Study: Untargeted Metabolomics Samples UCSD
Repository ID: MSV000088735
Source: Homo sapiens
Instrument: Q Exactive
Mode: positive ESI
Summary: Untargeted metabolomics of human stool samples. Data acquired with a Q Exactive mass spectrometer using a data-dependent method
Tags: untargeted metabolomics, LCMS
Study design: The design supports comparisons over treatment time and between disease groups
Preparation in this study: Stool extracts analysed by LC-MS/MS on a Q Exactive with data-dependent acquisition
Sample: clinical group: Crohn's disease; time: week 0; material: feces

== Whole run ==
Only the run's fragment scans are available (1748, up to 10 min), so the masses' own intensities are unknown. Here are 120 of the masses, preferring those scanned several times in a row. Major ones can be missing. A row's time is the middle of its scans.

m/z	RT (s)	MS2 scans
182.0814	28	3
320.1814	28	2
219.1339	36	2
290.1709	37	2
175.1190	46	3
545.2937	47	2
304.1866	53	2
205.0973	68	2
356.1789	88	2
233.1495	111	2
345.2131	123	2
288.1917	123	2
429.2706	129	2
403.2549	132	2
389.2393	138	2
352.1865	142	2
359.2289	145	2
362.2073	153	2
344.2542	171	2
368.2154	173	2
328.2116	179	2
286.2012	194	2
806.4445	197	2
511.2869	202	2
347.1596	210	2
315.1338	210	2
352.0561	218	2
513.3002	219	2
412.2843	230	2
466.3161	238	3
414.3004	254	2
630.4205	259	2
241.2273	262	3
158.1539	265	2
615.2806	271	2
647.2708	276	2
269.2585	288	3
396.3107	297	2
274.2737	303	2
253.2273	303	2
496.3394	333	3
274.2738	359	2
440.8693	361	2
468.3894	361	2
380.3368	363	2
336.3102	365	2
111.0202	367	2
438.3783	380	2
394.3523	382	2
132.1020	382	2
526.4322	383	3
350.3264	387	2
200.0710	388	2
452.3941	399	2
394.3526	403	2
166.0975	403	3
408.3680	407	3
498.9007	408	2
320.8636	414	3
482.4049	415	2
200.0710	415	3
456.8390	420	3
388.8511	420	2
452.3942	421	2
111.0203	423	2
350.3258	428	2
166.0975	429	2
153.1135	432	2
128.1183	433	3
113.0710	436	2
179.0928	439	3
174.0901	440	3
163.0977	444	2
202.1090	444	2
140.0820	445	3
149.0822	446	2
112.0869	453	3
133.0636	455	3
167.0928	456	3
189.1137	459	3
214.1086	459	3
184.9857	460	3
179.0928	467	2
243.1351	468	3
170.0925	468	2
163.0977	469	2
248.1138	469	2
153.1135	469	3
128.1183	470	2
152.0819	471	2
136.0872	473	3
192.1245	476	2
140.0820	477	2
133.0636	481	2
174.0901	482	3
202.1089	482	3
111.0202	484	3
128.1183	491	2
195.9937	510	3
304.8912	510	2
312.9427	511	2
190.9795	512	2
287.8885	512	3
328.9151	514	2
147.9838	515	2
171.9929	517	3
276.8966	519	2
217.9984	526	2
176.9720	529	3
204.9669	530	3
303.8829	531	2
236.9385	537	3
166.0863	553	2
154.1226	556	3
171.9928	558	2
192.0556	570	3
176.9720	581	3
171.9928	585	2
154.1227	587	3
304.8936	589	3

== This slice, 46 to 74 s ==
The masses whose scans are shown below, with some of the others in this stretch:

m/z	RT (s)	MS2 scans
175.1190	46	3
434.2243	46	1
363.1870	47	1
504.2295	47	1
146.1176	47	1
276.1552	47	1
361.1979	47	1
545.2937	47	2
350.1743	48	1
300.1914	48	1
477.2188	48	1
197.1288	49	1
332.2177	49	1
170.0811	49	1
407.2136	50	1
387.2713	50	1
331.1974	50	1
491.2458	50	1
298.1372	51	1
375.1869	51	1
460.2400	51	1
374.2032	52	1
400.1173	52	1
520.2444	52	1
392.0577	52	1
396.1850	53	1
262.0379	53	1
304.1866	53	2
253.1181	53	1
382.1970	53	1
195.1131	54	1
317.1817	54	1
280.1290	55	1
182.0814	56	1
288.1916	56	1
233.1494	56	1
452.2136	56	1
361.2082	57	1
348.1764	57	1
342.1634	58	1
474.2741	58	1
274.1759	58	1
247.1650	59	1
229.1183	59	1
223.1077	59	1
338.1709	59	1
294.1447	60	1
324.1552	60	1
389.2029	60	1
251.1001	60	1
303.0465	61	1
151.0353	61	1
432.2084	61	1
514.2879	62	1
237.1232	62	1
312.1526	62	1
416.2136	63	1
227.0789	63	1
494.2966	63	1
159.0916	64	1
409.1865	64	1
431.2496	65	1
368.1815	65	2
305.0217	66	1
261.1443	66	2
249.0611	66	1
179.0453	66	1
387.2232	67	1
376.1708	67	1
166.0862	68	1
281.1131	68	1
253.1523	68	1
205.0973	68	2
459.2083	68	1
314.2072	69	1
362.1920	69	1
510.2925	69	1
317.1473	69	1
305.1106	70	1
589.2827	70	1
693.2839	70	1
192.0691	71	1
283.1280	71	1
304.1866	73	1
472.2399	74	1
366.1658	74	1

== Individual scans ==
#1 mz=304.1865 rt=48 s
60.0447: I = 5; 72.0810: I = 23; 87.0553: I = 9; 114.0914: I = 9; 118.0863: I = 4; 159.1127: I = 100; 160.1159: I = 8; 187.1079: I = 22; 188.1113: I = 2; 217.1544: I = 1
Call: [M+H]+ of C13H25N3O5; a weak lead is Ser-Val-Val, CC(C)C(NC(=O)C(NC(=O)C(N)CO)C(C)C)C(=O)O or something close to it. Class: Polypeptides.
Annotated peaks:
  60.0447 C2H6NO+
  72.0810 C4H10N+
  87.0553 C3H7N2O+
  114.0914 C6H12NO+ (C7H14N2O4 lost)
  118.0863 C5H12NO2+ (C8H14N2O3 lost)
  159.1127 C7H15N2O2+ (C6H11NO3 lost)
  187.1079 C8H15N2O3+ (C5H11NO2 lost)

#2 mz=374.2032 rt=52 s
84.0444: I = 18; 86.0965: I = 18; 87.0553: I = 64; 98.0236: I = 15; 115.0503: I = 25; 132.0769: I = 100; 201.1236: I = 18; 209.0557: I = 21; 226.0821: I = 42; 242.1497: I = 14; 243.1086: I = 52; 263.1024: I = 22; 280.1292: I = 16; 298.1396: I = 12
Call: [M+H]+ of C15H27N5O6; a weak lead is Asn-Gln-Ile, CCC(C)C(NC(=O)C(CCC(N)=O)NC(=O)C(N)CC(N)=O)C(=O)O or something close to it. Class: Polypeptides.
Annotated peaks:
  84.0444 C4H6NO+
  86.0965 C5H12N+
  87.0553 C3H7N2O+
  98.0236 C4H4NO2+
  115.0503 C4H7N2O2+
  132.0769 C4H10N3O2+
  201.1236 C9H17N2O3+ (C6H11N3O3 lost)
  226.0821 C9H12N3O4+ (C6H16N2O2 lost)
  242.1497 C11H20N3O3+ (C4H8N2O3 lost)
  243.1086 C9H15N4O4+ (C6H13NO2 lost)
  263.1024 C13H15N2O4+
  280.1292 C13H18N3O4+
  298.1396 C13H20N3O5+ (C2H8N2O lost)
Ranked candidates for C15H27N5O6 [M+H]+:
  Asn-Gln-Ile, CCC(C)C(NC(=O)C(CCC(N)=O)NC(=O)C(N)CC(N)=O)C(=O)O (0.20)
  Asn-Gln-Leu, CC(C)CC(NC(=O)C(CCC(N)=O)NC(=O)C(N)CC(N)=O)C(=O)O (0.11)
  none of these (0.69)

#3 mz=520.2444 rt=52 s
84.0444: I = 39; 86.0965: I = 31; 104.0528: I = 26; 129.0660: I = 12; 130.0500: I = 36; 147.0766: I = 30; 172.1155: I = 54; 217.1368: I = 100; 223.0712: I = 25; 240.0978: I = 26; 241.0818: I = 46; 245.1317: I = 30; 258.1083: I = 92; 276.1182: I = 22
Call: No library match. No confident formula. Small ions: 147.0766 C5H11N2O3+, 130.0500 C5H8NO3+, 129.0660 C5H9N2O2+, 86.0965 C5H12N+, 84.0444 C4H6NO+.

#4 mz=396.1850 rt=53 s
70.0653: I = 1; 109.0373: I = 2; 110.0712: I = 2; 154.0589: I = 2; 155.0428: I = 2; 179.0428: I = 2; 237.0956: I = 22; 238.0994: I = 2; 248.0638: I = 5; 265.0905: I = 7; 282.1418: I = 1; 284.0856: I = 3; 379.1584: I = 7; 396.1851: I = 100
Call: Appears at about the same time as scan 2, and together they fit one molecule, C15H27N5O6, as [M+H]+ there and [M+Na]+ here. That would make the ion C15H27N5NaO6+.
Annotated peaks:
  70.0653 C4H8N+
  109.0373 C3H6N2NaO+
  110.0712 C5H8N3+
  154.0589 C4H9N3NaO2+
  155.0428 C4H8N2NaO3+
  179.0428 C6H8N2NaO3+
  237.0956 C8H14N4NaO3+ (C7H13NO3 lost)
  248.0638 C9H11N3NaO4+ (C6H16N2O2 lost)
  265.0905 C9H14N4NaO4+ (C6H13NO2 lost)
  284.0856 C9H15N3NaO6+ (C6H12N2 lost)
  379.1584 C15H24N4NaO6+ (NH3 lost)
  396.1851 precursor

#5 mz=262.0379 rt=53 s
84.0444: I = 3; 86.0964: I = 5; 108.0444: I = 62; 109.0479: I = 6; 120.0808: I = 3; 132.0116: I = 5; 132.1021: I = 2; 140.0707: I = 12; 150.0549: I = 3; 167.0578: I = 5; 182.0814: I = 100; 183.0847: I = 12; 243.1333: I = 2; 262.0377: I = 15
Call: Ion C9H12NO6S+, likely [M+H]+ of C9H11NO6S; structure open. Class: Organic sulfuric acids and derivatives.
Annotated peaks:
  108.0444 C6H6NO+ (C3H6O5S lost)
  132.0116 C4H6NO2S+ (C5H6O4 lost)
  140.0707 C7H10NO2+ (C2H2O4S lost)
  182.0814 C9H12NO3+ (SO3 lost)
  262.0377 precursor
Ranked candidates for C9H11NO6S [M+H]+:
  (4-acetamido-2-methoxyphenyl) hydrogen sulfate, COc1cc(NC(C)=O)ccc1OS(=O)(=O)O (0.44)
  COc1ccc(NC(C)=O)cc1OS(=O)(=O)O (in silico) (0.08)
  none of these (0.48)

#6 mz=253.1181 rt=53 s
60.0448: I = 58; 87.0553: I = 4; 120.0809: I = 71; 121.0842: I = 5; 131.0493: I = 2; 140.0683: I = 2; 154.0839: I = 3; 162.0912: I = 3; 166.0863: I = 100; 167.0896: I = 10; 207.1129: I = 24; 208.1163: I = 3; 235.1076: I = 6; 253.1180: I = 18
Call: Level 2: Ser-phe | C12H16N2O4 | [M+H]+ | NC(CO)C(=O)NC(Cc1ccccc1)C(=O)O. Compound class: Organic acids and derivatives > Carboxylic acids and derivatives.
Annotated peaks:
  60.0448 C2H6NO+ (C10H11NO3 lost)
  87.0553 C3H7N2O+ (C9H10O3 lost)
  120.0809 C8H10N+ phenylalanine immonium
  131.0493 C9H7O+ (C3H10N2O3 lost)
  162.0912 C10H12NO+ (C2H5NO3 lost)
  166.0863 C9H12NO2+ (C3H5NO2 lost)
  207.1129 C11H15N2O2+ (CH2O2 lost)
  235.1076 C12H15N2O3+ (H2O lost)
  253.1180 precursor

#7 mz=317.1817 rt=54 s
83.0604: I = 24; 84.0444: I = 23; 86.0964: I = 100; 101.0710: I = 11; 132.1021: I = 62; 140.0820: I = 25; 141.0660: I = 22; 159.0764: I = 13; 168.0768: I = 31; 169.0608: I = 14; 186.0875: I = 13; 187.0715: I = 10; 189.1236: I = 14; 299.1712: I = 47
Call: Ion C13H25N4O5+, likely [M+H]+ of C13H24N4O5; structure open.
Annotated peaks:
  83.0604 C4H7N2+
  84.0444 C4H6NO+
  86.0964 C5H12N+
  101.0710 C4H9N2O+
  132.1021 C6H14NO2+ (C7H11N3O3 lost)
  140.0820 C6H10N3O+ (C7H15NO4 lost)
  141.0660 C6H9N2O2+ (C7H16N2O3 lost)
  159.0764 C6H11N2O3+ (C7H14N2O2 lost)
  168.0768 C7H10N3O2+ (C6H15NO3 lost)
  169.0608 C7H9N2O3+ (C6H16N2O2 lost)
  186.0875 C7H12N3O3+ (C6H13NO2 lost)
  187.0715 C7H11N2O4+ (C6H14N2O lost)
  189.1236 C8H17N2O3+ (C5H8N2O2 lost)
  299.1712 C13H23N4O4+ (H2O lost)

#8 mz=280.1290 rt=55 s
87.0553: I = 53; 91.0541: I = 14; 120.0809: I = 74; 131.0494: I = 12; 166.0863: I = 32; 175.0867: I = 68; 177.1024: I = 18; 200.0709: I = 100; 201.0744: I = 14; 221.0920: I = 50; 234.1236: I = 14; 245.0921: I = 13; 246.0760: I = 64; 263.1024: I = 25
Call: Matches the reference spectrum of asparaginyl-phenylalanine. Formula C13H17N3O4, ion [M+H]+, structure NC(=O)CC(N)C(=O)NC(Cc1ccccc1)C(=O)O. Compound class: Organic acids and derivatives / Carboxylic acids and derivatives.
Annotated peaks:
  87.0553 C3H7N2O+ (C10H11NO3 lost)
  91.0541 C7H7+ benzyl/tropylium
  120.0809 C8H10N+ phenylalanine immonium
  131.0494 C9H7O+ (C4H11N3O3 lost)
  166.0863 C9H12NO2+ (C4H6N2O2 lost)
  175.0867 C10H11N2O+ (C3H7NO3 lost)
  177.1024 C10H13N2O+ (C3H5NO3 lost)
  200.0709 C12H10NO2+
  221.0920 C11H13N2O3+ (C2H5NO lost)
  234.1236 C12H16N3O2+ (CH2O2 lost)
  245.0921 C13H13N2O3+ (H2O + NH3 lost)
  263.1024 C13H15N2O4+ (NH3 lost)

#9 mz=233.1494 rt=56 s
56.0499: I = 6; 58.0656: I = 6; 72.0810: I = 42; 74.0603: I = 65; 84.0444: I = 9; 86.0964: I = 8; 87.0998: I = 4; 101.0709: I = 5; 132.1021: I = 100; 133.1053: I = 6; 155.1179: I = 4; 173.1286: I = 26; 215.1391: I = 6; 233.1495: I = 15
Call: Ion C10H21N2O4+, likely [M+H]+ of C10H20N2O4; structure open. Class: Carboxylic acids and derivatives.
Annotated peaks:
  56.0499 C3H6N+ (C7H15NO4 lost)
  58.0656 C3H8N+ (C7H13NO4 lost)
  72.0810 C4H10N+ (C6H11NO4 lost)
  74.0603 C3H8NO+ (C7H13NO3 lost)
  84.0444 C4H6NO+ (C6H15NO3 lost)
  86.0964 C5H12N+ (C5H9NO4 lost)
  101.0709 C4H9N2O+ (C6H12O3 lost)
  132.1021 C6H14NO2+ (C4H7NO2 lost)
  155.1179 C8H15N2O+ (C2H6O3 lost)
  173.1286 C8H17N2O2+ (C2H4O2 lost)
  215.1391 C10H19N2O3+ (H2O lost)
  233.1495 precursor
Ranked candidates for C10H20N2O4 [M+H]+:
  COC(=O)C(NC(=O)C(N)C(C)O)C(C)C (in silico) (0.23)
  none of these (0.77)

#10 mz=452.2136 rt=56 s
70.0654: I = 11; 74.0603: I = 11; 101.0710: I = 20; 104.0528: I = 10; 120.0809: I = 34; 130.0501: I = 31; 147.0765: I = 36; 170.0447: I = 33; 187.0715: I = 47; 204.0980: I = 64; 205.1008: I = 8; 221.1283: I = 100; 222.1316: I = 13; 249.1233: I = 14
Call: Ion C20H30N5O7+, likely [M+H]+ of C20H29N5O7; structure open.
Annotated peaks:
  70.0654 C4H8N+
  74.0603 C3H8NO+
  101.0710 C4H9N2O+
  120.0809 C8H10N+
  130.0501 C5H8NO3+
  147.0765 C5H11N2O3+
  170.0447 C7H8NO4+
  187.0715 C7H11N2O4+
  204.0980 C7H14N3O4+
  221.1283 C12H17N2O2+
  249.1233 C13H17N2O3+
Ranked candidates for C20H29N5O7 [M+H]+:
  CC(O)C(N)C(=O)NC(Cc1ccccc1)C(=O)NCC(=O)NC(CCC(N)=O)C(=O)O (in silico) (0.09)
  CC(O)C(NC(=O)C(Cc1ccccc1)NC(=O)CN)C(=O)NC(CCC(N)=O)C(=O)O (0.07)
  NC(=O)CCC(NC(=O)CNC(=O)C(Cc1ccccc1)NC(=O)C(N)CCO)C(=O)O (in silico) (0.05)
  none of these (0.79)

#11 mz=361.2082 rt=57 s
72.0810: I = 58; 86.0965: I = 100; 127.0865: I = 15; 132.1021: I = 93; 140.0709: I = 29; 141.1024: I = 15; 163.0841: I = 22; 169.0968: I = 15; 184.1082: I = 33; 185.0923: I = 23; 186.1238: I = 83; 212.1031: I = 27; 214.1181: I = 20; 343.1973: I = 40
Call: Ion C15H29N4O6+, likely [M+H]+ of C15H28N4O6; structure open.
Annotated peaks:
  72.0810 C4H10N+
  86.0965 C5H12N+
  127.0865 C6H11N2O+
  132.1021 C6H14NO2+
  140.0709 C7H10NO2+
  141.1024 C7H13N2O+
  169.0968 C8H13N2O2+ (C7H16N2O4 lost)
  184.1082 C8H14N3O2+ (C7H15NO4 lost)
  185.0923 C8H13N2O3+ (C7H16N2O3 lost)
  186.1238 C8H16N3O2+ (C7H13NO4 lost)
  212.1031 C9H14N3O3+ (C6H15NO3 lost)
  214.1181 C9H16N3O3+ (C6H13NO3 lost)
  343.1973 C15H27N4O5+ (H2O lost)

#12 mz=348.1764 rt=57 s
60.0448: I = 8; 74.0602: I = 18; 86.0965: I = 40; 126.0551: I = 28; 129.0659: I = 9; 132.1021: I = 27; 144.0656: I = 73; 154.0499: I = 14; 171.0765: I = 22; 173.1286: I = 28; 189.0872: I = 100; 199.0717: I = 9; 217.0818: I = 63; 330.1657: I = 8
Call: Ion C14H26N3O7+, likely [M+H]+ of C14H25N3O7; structure open.
Annotated peaks:
  60.0448 C2H6NO+
  74.0602 C3H8NO+
  86.0965 C5H12N+
  126.0551 C6H8NO2+
  129.0659 C5H9N2O2+
  132.1021 C6H14NO2+
  144.0656 C6H10NO3+
  154.0499 C7H8NO3+ (C7H18N2O4 lost)
  171.0765 C7H11N2O3+ (C7H15NO4 lost)
  173.1286 C8H17N2O2+ (C6H9NO5 lost)
  189.0872 C7H13N2O4+ (C7H13NO3 lost)
  199.0717 C8H11N2O4+ (C6H15NO3 lost)
  217.0818 C8H13N2O5+ (C6H13NO2 lost)
  330.1657 C14H24N3O6+ (H2O lost)
Ranked candidates for C14H25N3O7 [M+H]+:
  Asp-Thr-Leu, CC(C)CC(NC(=O)C(NC(=O)C(N)CC(=O)O)C(C)O)C(=O)O (0.10)
  Asp-Thr-Ile, CCC(C)C(NC(=O)C(NC(=O)C(N)CC(=O)O)C(C)O)C(=O)O (0.08)
  none of these (0.82)

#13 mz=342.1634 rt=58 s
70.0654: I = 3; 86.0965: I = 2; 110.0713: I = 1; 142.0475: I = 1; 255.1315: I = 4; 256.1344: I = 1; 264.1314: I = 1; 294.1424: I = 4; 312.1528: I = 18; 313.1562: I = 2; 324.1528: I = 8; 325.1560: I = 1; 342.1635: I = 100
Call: Ion C13H25N3NaO6+, likely [M+Na]+ of C13H25N3O6; structure open.
Annotated peaks:
  70.0654 C4H8N+
  86.0965 C5H12N+
  142.0475 C4H9NNaO3+
  255.1315 C10H20N2NaO4+ (C3H5NO2 lost)
  294.1424 C12H21N3NaO4+ (CH4O2 lost)
  312.1528 C12H23N3NaO5+ (CH2O lost)
  324.1528 C13H23N3NaO5+ (H2O lost)
  342.1635 precursor

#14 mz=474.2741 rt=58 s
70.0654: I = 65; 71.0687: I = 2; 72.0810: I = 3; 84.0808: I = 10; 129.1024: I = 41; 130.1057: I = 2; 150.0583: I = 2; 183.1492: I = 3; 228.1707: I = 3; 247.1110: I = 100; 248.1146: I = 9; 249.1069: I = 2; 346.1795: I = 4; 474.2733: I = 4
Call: Ion C21H40N5O5S+, likely [M+H]+ of C21H39N5O5S; structure open.
Annotated peaks:
  70.0654 C4H8N+
  84.0808 C5H10N+
  129.1024 C6H13N2O+
  474.2733 precursor
Ranked candidates for C21H39N5O5S [M+H]+:
  CSCCC(NC(=O)C1CCCN1C(=O)C(NC(=O)C(N)CCCCN)C(C)C)C(=O)O (in silico) (0.18)
  none of these (0.82)

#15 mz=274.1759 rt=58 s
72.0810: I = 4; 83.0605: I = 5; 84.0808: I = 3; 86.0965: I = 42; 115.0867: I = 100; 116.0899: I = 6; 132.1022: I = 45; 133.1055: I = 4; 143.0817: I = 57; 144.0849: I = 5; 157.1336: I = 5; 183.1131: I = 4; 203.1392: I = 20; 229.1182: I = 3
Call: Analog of Ala-Ala-Ala (CC(N)C(=O)NC(C)C(=O)NC(C)C(=O)O); mass difference +42.0470, +C3H6. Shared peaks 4, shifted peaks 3. Likely C12H23N3O4, observed as [M+H]+. Treat the relationship as a lead only.
Annotated peaks:
  115.0867 C5H11N2O+ (C7H13NO3 lost)
  132.1022 C6H14NO2+ (C6H10N2O2 lost)
  143.0817 C6H11N2O2+ (C6H13NO2 lost)
  157.1336 C8H17N2O+ (C4H7NO3 lost)
  203.1392 C9H19N2O3+ (C3H5NO lost)

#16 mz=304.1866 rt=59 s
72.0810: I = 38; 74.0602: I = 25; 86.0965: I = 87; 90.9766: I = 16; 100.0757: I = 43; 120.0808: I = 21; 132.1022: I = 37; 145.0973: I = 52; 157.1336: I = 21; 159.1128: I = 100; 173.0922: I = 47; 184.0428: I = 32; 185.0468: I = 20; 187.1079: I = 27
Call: Tentative composition C13H26N3O5+.
Annotated peaks:
  72.0810 C4H10N+
  74.0602 C3H8NO+
  86.0965 C5H12N+
  100.0757 C5H10NO+
  120.0808 C8H10N+
  132.1022 C6H14NO2+ (C7H12N2O3 lost)
  145.0973 C6H13N2O2+ (C7H13NO3 lost)
  157.1336 C8H17N2O+ (C5H9NO4 lost)
  159.1128 C7H15N2O2+ (C6H11NO3 lost)
  173.0922 C7H13N2O3+ (C6H13NO2 lost)
  187.1079 C8H15N2O3+ (C5H11NO2 lost)
Ranked candidates for C13H25N3O5 [M+H]+:
  Thr-Ala-Ile, CCC(C)C(NC(=O)C(C)NC(=O)C(N)C(C)O)C(=O)O (0.06)
  Ala-Thr-Ile, CCC(C)C(NC(=O)C(NC(=O)C(C)N)C(C)O)C(=O)O (0.03)
  Ala-Thr-Leu, CC(C)CC(NC(=O)C(NC(=O)C(C)N)C(C)O)C(=O)O (0.03)
  none of these (0.88)

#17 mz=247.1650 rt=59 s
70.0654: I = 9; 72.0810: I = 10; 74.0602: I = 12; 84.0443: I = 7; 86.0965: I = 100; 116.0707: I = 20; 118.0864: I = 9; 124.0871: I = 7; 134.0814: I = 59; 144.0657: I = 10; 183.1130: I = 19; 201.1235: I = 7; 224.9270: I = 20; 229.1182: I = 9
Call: Ion C11H23N2O4+, likely [M+H]+ of C11H22N2O4; structure open. Class: Carboxylic acids and derivatives.
Annotated peaks:
  70.0654 C4H8N+ (C7H15NO4 lost)
  72.0810 C4H10N+ (C7H13NO4 lost)
  74.0602 C3H8NO+ (C8H15NO3 lost)
  84.0443 C4H6NO+ (C7H17NO3 lost)
  86.0965 C5H12N+ (C6H11NO4 lost)
  116.0707 C5H10NO2+ (C6H13NO2 lost)
  118.0864 C5H12NO2+ (C6H11NO2 lost)
  134.0814 C5H12NO3+ (C6H11NO lost)
  144.0657 C6H10NO3+ (C5H13NO lost)
  183.1130 C9H15N2O2+
  201.1235 C9H17N2O3+ (C2H6O lost)

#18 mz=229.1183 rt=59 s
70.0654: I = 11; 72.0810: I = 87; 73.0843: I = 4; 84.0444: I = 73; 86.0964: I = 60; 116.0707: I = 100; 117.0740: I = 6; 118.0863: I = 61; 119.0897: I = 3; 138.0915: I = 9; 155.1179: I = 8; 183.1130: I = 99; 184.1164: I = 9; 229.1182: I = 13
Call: Ion C10H17N2O4+, likely [M+H]+ of C10H16N2O4; structure open. Class: Carboxylic acids and derivatives.
Annotated peaks:
  70.0654 C4H8N+ (C6H9NO4 lost)
  72.0810 C4H10N+ (C6H7NO4 lost)
  84.0444 C4H6NO+ (C6H11NO3 lost)
  86.0964 C5H12N+ (C5H5NO4 lost)
  116.0707 C5H10NO2+ (C5H7NO2 lost)
  118.0863 C5H12NO2+ (C5H5NO2 lost)
  138.0915 C8H12NO+ (C2H5NO3 lost)
  155.1179 C8H15N2O+ (C2H2O3 lost)
  183.1130 C9H15N2O2+ (CH2O2 lost)
  229.1182 precursor
Ranked candidates for C10H16N2O4 [M+H]+:
  Pyroglutamylvaline, CC(C)C(NC(=O)C1CCC(=O)N1)C(=O)O (0.24)
  Hydroxyprolyl-Proline, O=C(O)C1CCCN1C(=O)C1CC(O)CN1 (0.03)
  CC(C)C(N)C(=O)N1C(=O)CCC1C(=O)O (0.03)
  none of these (0.70)

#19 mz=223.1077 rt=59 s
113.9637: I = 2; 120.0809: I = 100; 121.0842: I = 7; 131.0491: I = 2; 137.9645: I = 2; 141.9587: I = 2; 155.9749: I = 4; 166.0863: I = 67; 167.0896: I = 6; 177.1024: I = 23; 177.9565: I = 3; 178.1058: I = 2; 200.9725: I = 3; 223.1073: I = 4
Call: C11H14N2O3, seen as [M+H]+. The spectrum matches Glycyl-L-phenylalanine, NCC(=O)NC(Cc1ccccc1)C(=O)O (MSI level 2). Belongs to Organic acids and derivatives > Carboxylic acids and derivatives.
Annotated peaks:
  120.0809 C8H10N+ phenylalanine immonium
  131.0491 C9H7O+ (C2H8N2O2 lost)
  166.0863 C9H12NO2+ (C2H3NO lost)
  177.1024 C10H13N2O+ (CH2O2 lost)
  223.1073 precursor

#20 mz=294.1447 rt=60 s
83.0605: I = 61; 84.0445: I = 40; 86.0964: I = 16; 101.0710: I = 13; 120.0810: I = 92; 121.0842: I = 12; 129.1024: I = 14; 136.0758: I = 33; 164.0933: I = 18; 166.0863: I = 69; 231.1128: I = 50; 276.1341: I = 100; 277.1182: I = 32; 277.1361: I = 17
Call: Ion formula C14H20N3O4+; adduct and structure open. Class: Carboxylic acids and derivatives.
Annotated peaks:
  83.0605 C4H7N2+
  84.0445 C4H6NO+
  86.0964 C5H12N+
  101.0710 C4H9N2O+ (C10H11NO3 lost)
  120.0810 C8H10N+ (C6H10N2O4 lost)
  129.1024 C6H13N2O+ (C8H7NO3 lost)
  136.0758 C8H10NO+ (C6H10N2O3 lost)
  166.0863 C9H12NO2+ (C5H8N2O2 lost)
  231.1128 C13H15N2O2+ (CH5NO2 lost)
  276.1341 C14H18N3O3+ (H2O lost)
  277.1182 C14H17N2O4+ (NH3 lost)

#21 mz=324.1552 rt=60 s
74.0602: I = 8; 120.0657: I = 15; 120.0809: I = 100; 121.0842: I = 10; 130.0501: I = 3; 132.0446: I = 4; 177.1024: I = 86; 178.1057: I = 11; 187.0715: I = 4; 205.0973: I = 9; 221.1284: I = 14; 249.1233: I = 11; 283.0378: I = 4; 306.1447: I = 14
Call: Ion formula C15H22N3O5+; adduct and structure open.
Annotated peaks:
  74.0602 C3H8NO+
  120.0657 C4H10NO3+
  120.0809 C8H10N+
  177.1024 C10H13N2O+ (C5H9NO4 lost)
  187.0715 C7H11N2O4+ (C8H11NO lost)
  205.0973 C11H13N2O2+ (C4H9NO3 lost)
  221.1284 C12H17N2O2+ (C3H5NO3 lost)
  249.1233 C13H17N2O3+ (C2H5NO2 lost)
  306.1447 C15H20N3O4+ (H2O lost)

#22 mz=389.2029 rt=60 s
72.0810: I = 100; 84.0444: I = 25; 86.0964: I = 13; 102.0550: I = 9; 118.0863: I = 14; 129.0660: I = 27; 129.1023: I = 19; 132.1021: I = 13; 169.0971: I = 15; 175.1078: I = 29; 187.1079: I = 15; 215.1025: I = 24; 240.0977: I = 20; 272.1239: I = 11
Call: Ion C16H29N4O7+, likely [M+H]+ of C16H28N4O7; structure open. Class: Polypeptides.
Annotated peaks:
  72.0810 C4H10N+
  84.0444 C4H6NO+
  86.0964 C5H12N+
  102.0550 C4H8NO2+
  118.0863 C5H12NO2+
  129.0660 C5H9N2O2+
  129.1023 C6H13N2O+
  132.1021 C6H14NO2+
  169.0971 C8H13N2O2+
  175.1078 C7H15N2O3+
  187.1079 C8H15N2O3+
  215.1025 C9H15N2O4+ (C7H14N2O3 lost)
  240.0977 C10H14N3O4+ (C6H15NO3 lost)
  272.1239 C11H18N3O5+ (C5H11NO2 lost)
Ranked candidates for C16H28N4O7 [M+H]+:
  CC(C)C(N)C(=O)NC(CC(=O)O)C(=O)NCC(=O)NC(C(=O)O)C(C)C (in silico) (0.15)
  none of these (0.85)

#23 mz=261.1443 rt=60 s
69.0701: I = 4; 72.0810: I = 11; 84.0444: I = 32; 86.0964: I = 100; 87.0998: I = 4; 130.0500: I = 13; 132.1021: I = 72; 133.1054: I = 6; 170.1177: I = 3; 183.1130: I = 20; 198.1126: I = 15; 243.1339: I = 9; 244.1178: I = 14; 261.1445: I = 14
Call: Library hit: gamma-Glutamylleucine; C11H20N2O5; [M+H]+; CC(C)CC(NC(=O)CCC(N)C(=O)O)C(=O)O. Stereochemistry is not determined. Compound class: Carboxylic acids and derivatives.
Annotated peaks:
  84.0444 C4H6NO+ (C7H15NO4 lost)
  86.0964 C5H12N+ (C6H9NO5 lost)
  130.0500 C5H8NO3+ (C6H13NO2 lost)
  132.1021 C6H14NO2+ (C5H7NO3 lost)
  170.1177 C9H16NO2+ (C2H5NO3 lost)
  198.1126 C10H16NO3+ (CH5NO2 lost)
  243.1339 C11H19N2O4+ (H2O lost)
  244.1178 C11H18NO5+ (NH3 lost)
  261.1445 precursor

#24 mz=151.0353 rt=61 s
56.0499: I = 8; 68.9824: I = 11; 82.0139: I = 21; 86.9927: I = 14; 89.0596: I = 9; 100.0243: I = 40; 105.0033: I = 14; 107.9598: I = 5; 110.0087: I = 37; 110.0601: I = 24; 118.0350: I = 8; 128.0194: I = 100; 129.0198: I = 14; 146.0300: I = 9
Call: Probably not a sample metabolite as such: magnesium adduct ion, MgC5H7N2O2+. This scan alone may not settle the call.

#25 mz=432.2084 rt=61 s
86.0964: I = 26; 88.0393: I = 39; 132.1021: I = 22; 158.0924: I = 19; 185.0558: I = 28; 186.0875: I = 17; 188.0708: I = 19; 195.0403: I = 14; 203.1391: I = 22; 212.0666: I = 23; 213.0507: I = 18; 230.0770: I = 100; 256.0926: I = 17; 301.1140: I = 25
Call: Ion C17H30N5O8+, likely [M+H]+ of C17H29N5O8; structure open. Class: Polypeptides.
Annotated peaks:
  86.0964 C5H12N+
  88.0393 C3H6NO2+
  132.1021 C6H14NO2+
  158.0924 C6H12N3O2+
  185.0558 C7H9N2O4+
  186.0875 C7H12N3O3+
  188.0708 C11H10NO2+
  195.0403 C8H7N2O4+
  203.1391 C9H19N2O3+
  212.0666 C8H10N3O4+
  213.0507 C8H9N2O5+
  230.0770 C8H12N3O5+
  256.0926 C10H14N3O5+ (C7H16N2O3 lost)
  301.1140 C11H17N4O6+ (C6H13NO2 lost)
Ranked candidates for C17H29N5O8 [M+H]+:
  CC(C)CC(NC(=O)C(C)NC(=O)C(CC(N)=O)NC(=O)C(N)CC(=O)O)C(=O)O (in silico) (0.05)
  CCC(C)C(NC(=O)C(C)NC(=O)C(CC(N)=O)NC(=O)C(N)CC(=O)O)C(=O)O (in silico) (0.05)
  none of these (0.90)

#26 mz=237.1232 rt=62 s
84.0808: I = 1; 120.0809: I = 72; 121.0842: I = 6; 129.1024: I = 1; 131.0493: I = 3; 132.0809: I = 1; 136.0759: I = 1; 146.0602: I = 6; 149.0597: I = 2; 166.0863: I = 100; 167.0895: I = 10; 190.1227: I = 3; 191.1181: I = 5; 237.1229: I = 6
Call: Ion C12H17N2O3+, likely [M+H]+ of C12H16N2O3; structure open. Class: Carboxylic acids and derivatives.
Annotated peaks:
  120.0809 C8H10N+ (C4H7NO3 lost)
  146.0602 C9H8NO+ (C3H9NO2 lost)
  166.0863 C9H12NO2+ (C3H5NO lost)
  191.1181 C11H15N2O+ (CH2O2 lost)
  237.1229 precursor
Ranked candidates for C12H16N2O3 [M+H]+:
  Ala-phe, CC(N)C(=O)NC(Cc1ccccc1)C(=O)O (0.30)
  none of these (0.70)

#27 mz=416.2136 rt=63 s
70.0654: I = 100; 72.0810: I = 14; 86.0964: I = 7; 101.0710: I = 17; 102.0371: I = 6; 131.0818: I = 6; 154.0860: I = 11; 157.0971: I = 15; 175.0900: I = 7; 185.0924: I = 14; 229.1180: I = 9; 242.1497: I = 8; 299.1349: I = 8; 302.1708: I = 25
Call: Ion C17H30N5O7+, likely [M+H]+ of C17H29N5O7; structure open.
Annotated peaks:
  70.0654 C4H8N+
  72.0810 C4H10N+
  86.0964 C5H12N+
  101.0710 C4H9N2O+
  131.0818 C5H11N2O2+
  154.0860 C8H12NO2+
  157.0971 C7H13N2O2+
  185.0924 C8H13N2O3+
  229.1180 C10H17N2O4+ (C7H13N3O3 lost)
  242.1497 C11H20N3O3+ (C6H10N2O4 lost)
  299.1349 C12H19N4O5+ (C5H11NO2 lost)
  302.1708 C13H24N3O5+ (C4H6N2O2 lost)

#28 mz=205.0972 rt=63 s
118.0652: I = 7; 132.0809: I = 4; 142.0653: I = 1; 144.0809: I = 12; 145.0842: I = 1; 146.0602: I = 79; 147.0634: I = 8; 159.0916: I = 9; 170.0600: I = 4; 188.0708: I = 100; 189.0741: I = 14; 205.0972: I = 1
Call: Tryptophan, C11H12N2O2, [M+H]+, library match (level 2). SMILES NC(Cc1c[nH]c2ccccc12)C(=O)O Could also be O=C(O)CNCc1c[nH]c2ccccc12. (Indoles and derivatives).
Annotated peaks:
  118.0652 C8H8N+ (C3H5NO2 lost)
  132.0809 C9H10N+ (C2H3NO2 lost)
  142.0653 C10H8N+ (CH5NO2 lost)
  144.0809 C10H10N+ (CH3NO2 lost)
  146.0602 C9H8NO+ (C2H5NO lost)
  159.0916 C10H11N2+ (CH2O2 lost)
  170.0600 C11H8NO+ (H2O + NH3 lost)
  188.0708 C11H10NO2+ (NH3 lost)
  205.0972 precursor

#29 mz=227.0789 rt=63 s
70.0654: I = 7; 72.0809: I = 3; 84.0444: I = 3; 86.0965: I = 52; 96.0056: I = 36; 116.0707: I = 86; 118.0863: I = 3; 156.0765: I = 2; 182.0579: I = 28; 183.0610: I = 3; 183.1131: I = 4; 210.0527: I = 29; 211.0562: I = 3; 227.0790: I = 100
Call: [M+Na]+ of C11H12N2O2; best candidate, uncertain: Tryptophan, NC(Cc1c[nH]c2ccccc12)C(=O)O.
Annotated peaks:
  70.0654 C4H8N+ (C7H4NNaO2 lost)
  96.0056 C2H3NNaO2+ (C9H9N lost)
  116.0707 C5H10NO2+ (C6H2NNa lost)
  182.0579 C10H9NNaO+ (CH3NO lost)
  210.0527 C11H9NNaO2+ (NH3 lost)
  227.0790 precursor
Ranked candidates for C11H12N2O2 [M+Na]+:
  Tryptophan, NC(Cc1c[nH]c2ccccc12)C(=O)O (0.56)
  none of these (0.44)

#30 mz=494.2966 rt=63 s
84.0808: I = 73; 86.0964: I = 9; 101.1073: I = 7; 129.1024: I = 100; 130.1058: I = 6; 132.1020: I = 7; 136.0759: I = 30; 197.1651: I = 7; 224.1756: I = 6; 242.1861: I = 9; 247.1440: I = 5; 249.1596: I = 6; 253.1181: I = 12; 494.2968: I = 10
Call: Ion C24H40N5O6+, likely [M+H]+ of C24H39N5O6; structure open. Class: Polypeptides.
Annotated peaks:
  84.0808 C5H10N+
  86.0964 C5H12N+
  101.1073 C5H13N2+
  129.1024 C6H13N2O+
  132.1020 C6H14NO2+
  136.0759 C8H10NO+
  197.1651 C11H21N2O+
  224.1756 C12H22N3O+
  242.1861 C12H24N3O2+
  247.1440 C14H19N2O2+
  249.1596 C14H21N2O2+
  253.1181 C12H17N2O4+
  494.2968 precursor

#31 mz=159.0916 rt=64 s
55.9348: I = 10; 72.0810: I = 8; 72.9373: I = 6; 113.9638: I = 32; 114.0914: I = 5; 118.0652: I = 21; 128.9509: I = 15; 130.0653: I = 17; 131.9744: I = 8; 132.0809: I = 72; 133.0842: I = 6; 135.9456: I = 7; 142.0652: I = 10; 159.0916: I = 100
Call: Ion formula C10H11N2+; adduct and structure open.
Annotated peaks:
  118.0652 C8H8N+ (C2H3N lost)
  130.0653 C9H8N+ (CH3N lost)
  132.0809 C9H10N+ (HCN lost)
  142.0652 C10H8N+ (NH3 lost)
  159.0916 precursor

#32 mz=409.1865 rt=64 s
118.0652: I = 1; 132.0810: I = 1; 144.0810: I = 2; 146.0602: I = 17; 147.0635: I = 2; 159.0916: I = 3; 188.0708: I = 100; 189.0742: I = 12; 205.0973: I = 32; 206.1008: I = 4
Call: Appears at about the same time as scan 28, and the two masses fit one molecule, C11H12N2O2, as [M+H]+ there and [2M+H]+ here. The ion is then C22H25N4O4+.
Annotated peaks:
  146.0602 C9H8NO+
  188.0708 C11H10NO2+
  205.0973 C11H13N2O2+

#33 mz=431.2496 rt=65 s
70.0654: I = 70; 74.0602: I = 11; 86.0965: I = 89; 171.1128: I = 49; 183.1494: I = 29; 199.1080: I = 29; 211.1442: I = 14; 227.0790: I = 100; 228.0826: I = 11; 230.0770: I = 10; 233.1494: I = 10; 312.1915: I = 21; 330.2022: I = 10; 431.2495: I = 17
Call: Ion C19H35N4O7+, likely [M+H]+ of C19H34N4O7; structure open. Class: Polypeptides.
Annotated peaks:
  70.0654 C4H8N+
  74.0602 C3H8NO+
  86.0965 C5H12N+
  171.1128 C8H15N2O2+
  183.1494 C10H19N2O+
  199.1080 C9H15N2O3+
  211.1442 C11H19N2O2+
  227.0790 C10H13NO5+•
  230.0770 C8H12N3O5+
  233.1494 C10H21N2O4+ (C9H14N2O3 lost)
  312.1915 C15H26N3O4+ (C4H9NO3 lost)
  330.2022 C15H28N3O5+ (C4H7NO2 lost)
  431.2495 precursor
Ranked candidates for C19H34N4O7 [M+H]+:
  CC(C)CC(NC(=O)C1CCCN1C(=O)C(N)C(C)O)C(=O)NC(C(=O)O)C(C)O (in silico) (0.10)
  CCC(C)C(NC(=O)C1CCCN1C(=O)C(N)C(C)O)C(=O)NC(C(=O)O)C(C)O (in silico) (0.07)
  none of these (0.83)

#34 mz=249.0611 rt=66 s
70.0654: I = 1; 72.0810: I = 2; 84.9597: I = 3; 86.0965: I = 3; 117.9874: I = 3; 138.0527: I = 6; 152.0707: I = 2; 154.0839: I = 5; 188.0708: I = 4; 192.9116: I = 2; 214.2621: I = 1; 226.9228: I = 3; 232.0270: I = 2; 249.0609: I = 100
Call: Appears at about the same time as scan 28, and the two masses fit one molecule, C11H12N2O2, as [M+H]+ there and [M+2Na-H]+ here. Going by this scan only: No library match. No confident formula. Small ions: 70.0654 C4H8N+.

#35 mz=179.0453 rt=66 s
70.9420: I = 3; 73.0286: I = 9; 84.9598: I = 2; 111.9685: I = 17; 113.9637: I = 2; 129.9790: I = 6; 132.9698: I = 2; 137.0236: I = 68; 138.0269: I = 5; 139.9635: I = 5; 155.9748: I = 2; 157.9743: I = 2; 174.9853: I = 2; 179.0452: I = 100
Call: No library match. Formula candidates: C8H7N2O3+ 0.20. Small ions: 73.0286 C3H5O2+.

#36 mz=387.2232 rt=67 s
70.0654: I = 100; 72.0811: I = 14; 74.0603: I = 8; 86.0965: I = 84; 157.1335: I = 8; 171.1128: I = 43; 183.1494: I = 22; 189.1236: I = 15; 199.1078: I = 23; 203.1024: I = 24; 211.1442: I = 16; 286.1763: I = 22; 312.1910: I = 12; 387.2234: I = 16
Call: Ion C17H31N4O6+, likely [M+H]+ of C17H30N4O6; structure open. Class: Polypeptides.
Annotated peaks:
  70.0654 C4H8N+
  72.0811 C4H10N+
  74.0603 C3H8NO+
  86.0965 C5H12N+
  157.1335 C8H17N2O+
  171.1128 C8H15N2O2+
  183.1494 C10H19N2O+
  189.1236 C8H17N2O3+ (C9H14N2O3 lost)
  199.1078 C9H15N2O3+ (C8H16N2O3 lost)
  203.1024 C8H15N2O4+ (C9H16N2O2 lost)
  211.1442 C11H19N2O2+ (C6H12N2O4 lost)
  286.1763 C13H24N3O4+ (C4H7NO2 lost)
  312.1910 C15H26N3O4+ (C2H5NO2 lost)
  387.2234 precursor

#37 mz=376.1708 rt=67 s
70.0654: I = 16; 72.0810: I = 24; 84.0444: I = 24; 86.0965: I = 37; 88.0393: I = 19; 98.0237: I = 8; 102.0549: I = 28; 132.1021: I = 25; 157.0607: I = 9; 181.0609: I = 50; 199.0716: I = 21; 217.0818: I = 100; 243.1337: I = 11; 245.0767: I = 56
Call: Ion C15H26N3O8+, likely [M+H]+ of C15H25N3O8; structure open. Class: Polypeptides.
Annotated peaks:
  70.0654 C4H8N+
  72.0810 C4H10N+
  84.0444 C4H6NO+
  86.0965 C5H12N+
  88.0393 C3H6NO2+
  98.0237 C4H4NO2+
  102.0549 C4H8NO2+
  132.1021 C6H14NO2+
  157.0607 C6H9N2O3+
  181.0609 C8H9N2O3+ (C7H17NO5 lost)
  199.0716 C8H11N2O4+ (C7H15NO4 lost)
  217.0818 C8H13N2O5+ (C7H13NO3 lost)
  243.1337 C11H19N2O4+ (C4H7NO4 lost)
  245.0767 C9H13N2O6+ (C6H13NO2 lost)
Ranked candidates for C15H25N3O8 [M+H]+:
  Asp-Glu-Leu, CC(C)CC(NC(=O)C(CCC(=O)O)NC(=O)C(N)CC(=O)O)C(=O)O (0.10)
  Asp-Glu-Ile, CCC(C)C(NC(=O)C(CCC(=O)O)NC(=O)C(N)CC(=O)O)C(=O)O (0.07)
  Glu-Asp-Ile, CCC(C)C(NC(=O)C(CC(=O)O)NC(=O)C(N)CCC(=O)O)C(=O)O (0.04)
  none of these (0.79)

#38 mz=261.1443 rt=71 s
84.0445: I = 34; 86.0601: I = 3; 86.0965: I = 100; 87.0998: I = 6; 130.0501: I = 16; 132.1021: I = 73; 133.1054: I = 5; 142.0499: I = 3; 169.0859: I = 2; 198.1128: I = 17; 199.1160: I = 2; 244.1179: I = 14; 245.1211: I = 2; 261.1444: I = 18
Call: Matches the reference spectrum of gamma-Glutamylleucine. Formula C11H20N2O5, ion [M+H]+, structure CC(C)CC(NC(=O)CCC(N)C(=O)O)C(=O)O. A positional isomer or stereoisomer could give the same spectrum. (Organic acids and derivatives / Carboxylic acids and derivatives).
Annotated peaks:
  84.0445 C4H6NO+ (C7H15NO4 lost)
  86.0601 C4H8NO+ (C7H13NO4 lost)
  86.0965 C5H12N+ (C6H9NO5 lost)
  130.0501 C5H8NO3+ (C6H13NO2 lost)
  132.1021 C6H14NO2+ (C5H7NO3 lost)
  142.0499 C6H8NO3+ (C5H13NO2 lost)
  169.0859 C9H13O3+ (C2H8N2O2 lost)
  198.1128 C10H16NO3+ (CH5NO2 lost)
  244.1179 C11H18NO5+ (NH3 lost)
  261.1444 precursor

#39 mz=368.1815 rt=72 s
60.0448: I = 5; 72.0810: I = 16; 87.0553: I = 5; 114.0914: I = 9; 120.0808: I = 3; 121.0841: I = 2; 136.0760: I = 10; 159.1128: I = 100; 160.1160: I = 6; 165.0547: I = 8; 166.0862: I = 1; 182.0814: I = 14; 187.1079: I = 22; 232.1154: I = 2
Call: [M+H]+ of C17H25N3O6; a weak lead is Ser-Val-Tyr, CC(C)C(NC(=O)C(N)CO)C(=O)NC(Cc1ccc(O)cc1)C(=O)O or something close to it.
Annotated peaks:
  60.0448 C2H6NO+
  72.0810 C4H10N+
  87.0553 C3H7N2O+
  114.0914 C6H12NO+
  136.0760 C8H10NO+
  159.1128 C7H15N2O2+
  165.0547 C9H9O3+
  182.0814 C9H12NO3+ (C8H14N2O3 lost)
  187.1079 C8H15N2O3+ (C9H11NO3 lost)
Ranked candidates for C17H25N3O6 [M+H]+:
  Ser-Val-Tyr, CC(C)C(NC(=O)C(N)CO)C(=O)NC(Cc1ccc(O)cc1)C(=O)O (0.32)
  Val-Ser-Tyr, CC(C)C(N)C(=O)NC(CO)C(=O)NC(Cc1ccc(O)cc1)C(=O)O (0.09)
  none of these (0.59)

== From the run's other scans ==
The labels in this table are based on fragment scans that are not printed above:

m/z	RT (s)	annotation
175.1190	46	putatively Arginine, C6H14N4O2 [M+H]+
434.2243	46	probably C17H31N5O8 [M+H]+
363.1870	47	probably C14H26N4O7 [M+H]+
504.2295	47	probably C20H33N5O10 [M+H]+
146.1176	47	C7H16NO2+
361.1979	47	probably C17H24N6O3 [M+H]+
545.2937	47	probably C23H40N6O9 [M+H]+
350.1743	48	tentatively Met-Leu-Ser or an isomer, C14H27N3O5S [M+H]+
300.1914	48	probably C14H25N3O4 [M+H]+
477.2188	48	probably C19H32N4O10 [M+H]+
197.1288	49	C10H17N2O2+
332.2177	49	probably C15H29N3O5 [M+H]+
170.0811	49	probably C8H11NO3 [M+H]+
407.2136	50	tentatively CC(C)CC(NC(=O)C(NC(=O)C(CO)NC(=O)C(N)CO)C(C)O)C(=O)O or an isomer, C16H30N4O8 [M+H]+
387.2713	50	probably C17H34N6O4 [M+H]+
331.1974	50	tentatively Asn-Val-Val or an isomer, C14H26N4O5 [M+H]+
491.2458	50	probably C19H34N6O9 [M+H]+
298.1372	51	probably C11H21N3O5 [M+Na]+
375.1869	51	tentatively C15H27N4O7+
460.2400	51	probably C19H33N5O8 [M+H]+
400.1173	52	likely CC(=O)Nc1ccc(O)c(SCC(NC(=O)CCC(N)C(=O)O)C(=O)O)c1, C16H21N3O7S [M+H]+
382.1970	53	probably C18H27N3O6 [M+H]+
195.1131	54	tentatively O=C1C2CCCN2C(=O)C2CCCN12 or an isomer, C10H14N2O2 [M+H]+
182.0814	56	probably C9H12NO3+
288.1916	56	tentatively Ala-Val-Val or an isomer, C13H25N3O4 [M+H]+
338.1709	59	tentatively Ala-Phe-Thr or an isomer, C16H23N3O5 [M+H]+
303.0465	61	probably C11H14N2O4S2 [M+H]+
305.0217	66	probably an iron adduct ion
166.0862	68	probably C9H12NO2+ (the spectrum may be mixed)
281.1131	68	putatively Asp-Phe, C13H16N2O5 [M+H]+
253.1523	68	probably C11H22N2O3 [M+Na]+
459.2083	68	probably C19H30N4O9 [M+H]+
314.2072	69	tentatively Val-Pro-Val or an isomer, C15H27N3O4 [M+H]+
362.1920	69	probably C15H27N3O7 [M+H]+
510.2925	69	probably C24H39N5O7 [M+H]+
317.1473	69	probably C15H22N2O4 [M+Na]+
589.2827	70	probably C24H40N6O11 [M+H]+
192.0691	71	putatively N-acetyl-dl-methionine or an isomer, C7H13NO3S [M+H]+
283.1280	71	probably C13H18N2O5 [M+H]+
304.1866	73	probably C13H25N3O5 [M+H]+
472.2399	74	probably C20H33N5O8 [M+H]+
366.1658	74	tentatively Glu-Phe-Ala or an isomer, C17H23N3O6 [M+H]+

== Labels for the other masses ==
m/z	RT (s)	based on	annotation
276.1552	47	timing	probably [M+H]+ of the molecule that gives 298.1372 (C11H21N3O5)
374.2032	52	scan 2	tentatively Asn-Gln-Ile or an isomer, C15H27N5O6 [M+H]+
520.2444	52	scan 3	unlabelled
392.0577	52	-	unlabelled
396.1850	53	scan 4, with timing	probably [M+Na]+ of the molecule that gives 374.2032 (tentatively Asn-Gln-Ile or an isomer)
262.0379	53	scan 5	probably C9H11NO6S [M+H]+
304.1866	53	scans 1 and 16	tentatively Ser-Val-Val or an isomer, C13H25N3O5 [M+H]+
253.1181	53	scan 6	putatively Ser-phe, C12H16N2O4 [M+H]+
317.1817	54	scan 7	probably C13H24N4O5 [M+H]+
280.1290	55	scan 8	putatively asparaginyl-phenylalanine, C13H17N3O4 [M+H]+
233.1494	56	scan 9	probably C10H20N2O4 [M+H]+
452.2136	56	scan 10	probably C20H29N5O7 [M+H]+
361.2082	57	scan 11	probably C15H28N4O6 [M+H]+
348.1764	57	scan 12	probably C14H25N3O7 [M+H]+
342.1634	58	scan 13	probably C13H25N3O6 [M+Na]+
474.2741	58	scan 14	probably C21H39N5O5S [M+H]+
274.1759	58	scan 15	probably C12H23N3O4 [M+H]+
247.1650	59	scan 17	probably C11H22N2O4 [M+H]+
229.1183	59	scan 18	probably C10H16N2O4 [M+H]+
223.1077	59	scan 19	putatively Glycyl-L-phenylalanine, C11H14N2O3 [M+H]+
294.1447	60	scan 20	C14H20N3O4+
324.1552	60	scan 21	C15H22N3O5+
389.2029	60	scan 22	probably C16H28N4O7 [M+H]+
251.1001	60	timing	probably [M+Na]+ of the molecule that gives 229.1183 (C10H16N2O4)
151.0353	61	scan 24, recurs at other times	probably a magnesium adduct ion (perhaps background, or a peak's tail)
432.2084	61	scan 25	probably C17H29N5O8 [M+H]+
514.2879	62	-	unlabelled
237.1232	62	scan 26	probably C12H16N2O3 [M+H]+
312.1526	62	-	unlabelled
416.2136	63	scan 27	probably C17H29N5O7 [M+H]+
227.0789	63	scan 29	tentatively Tryptophan, C11H12N2O2 [M+Na]+
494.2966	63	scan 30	probably C24H39N5O6 [M+H]+
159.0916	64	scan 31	C10H11N2+
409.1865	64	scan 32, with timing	probably [2M+H]+ of the molecule that gives 205.0973 (putatively Tryptophan or an isomer)
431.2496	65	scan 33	probably C19H34N4O7 [M+H]+
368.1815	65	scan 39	tentatively Ser-Val-Tyr or an isomer, C17H25N3O6 [M+H]+
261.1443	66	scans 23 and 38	putatively gamma-Glutamylleucine or an isomer, C11H20N2O5 [M+H]+
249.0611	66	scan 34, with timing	probably [M+2Na-H]+ of the molecule that gives 205.0973 (putatively Tryptophan or an isomer)
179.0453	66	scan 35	unlabelled
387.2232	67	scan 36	probably C17H30N4O6 [M+H]+
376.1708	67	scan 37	probably C15H25N3O8 [M+H]+
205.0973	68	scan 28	putatively Tryptophan or an isomer, C11H12N2O2 [M+H]+
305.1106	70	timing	probably [M+Na]+ of the molecule that gives 283.1280 (C13H18N2O5)
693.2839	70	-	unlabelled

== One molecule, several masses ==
- At 51 s, 2 masses probably come from one molecule, C11H21N3O5: 298.1372 [M+Na]+ and 276.1552 [M+H]+.
- At 52 s, 2 masses probably come from one molecule, tentatively Asn-Gln-Ile or an isomer (C15H27N5O6): 374.2032 [M+H]+ and 396.1850 [M+Na]+.
- At 59 s, 2 masses probably come from one molecule, C10H16N2O4: 229.1183 [M+H]+ and 251.1001 [M+Na]+.
- At 68 s, 3 masses probably come from one molecule, putatively Tryptophan or an isomer (C11H12N2O2): 205.0973 [M+H]+, 249.0611 [M+2Na-H]+ and 409.1865 [2M+H]+.
- At 71 s, 2 masses probably come from one molecule, C13H18N2O5: 283.1280 [M+H]+ and 305.1106 [M+Na]+.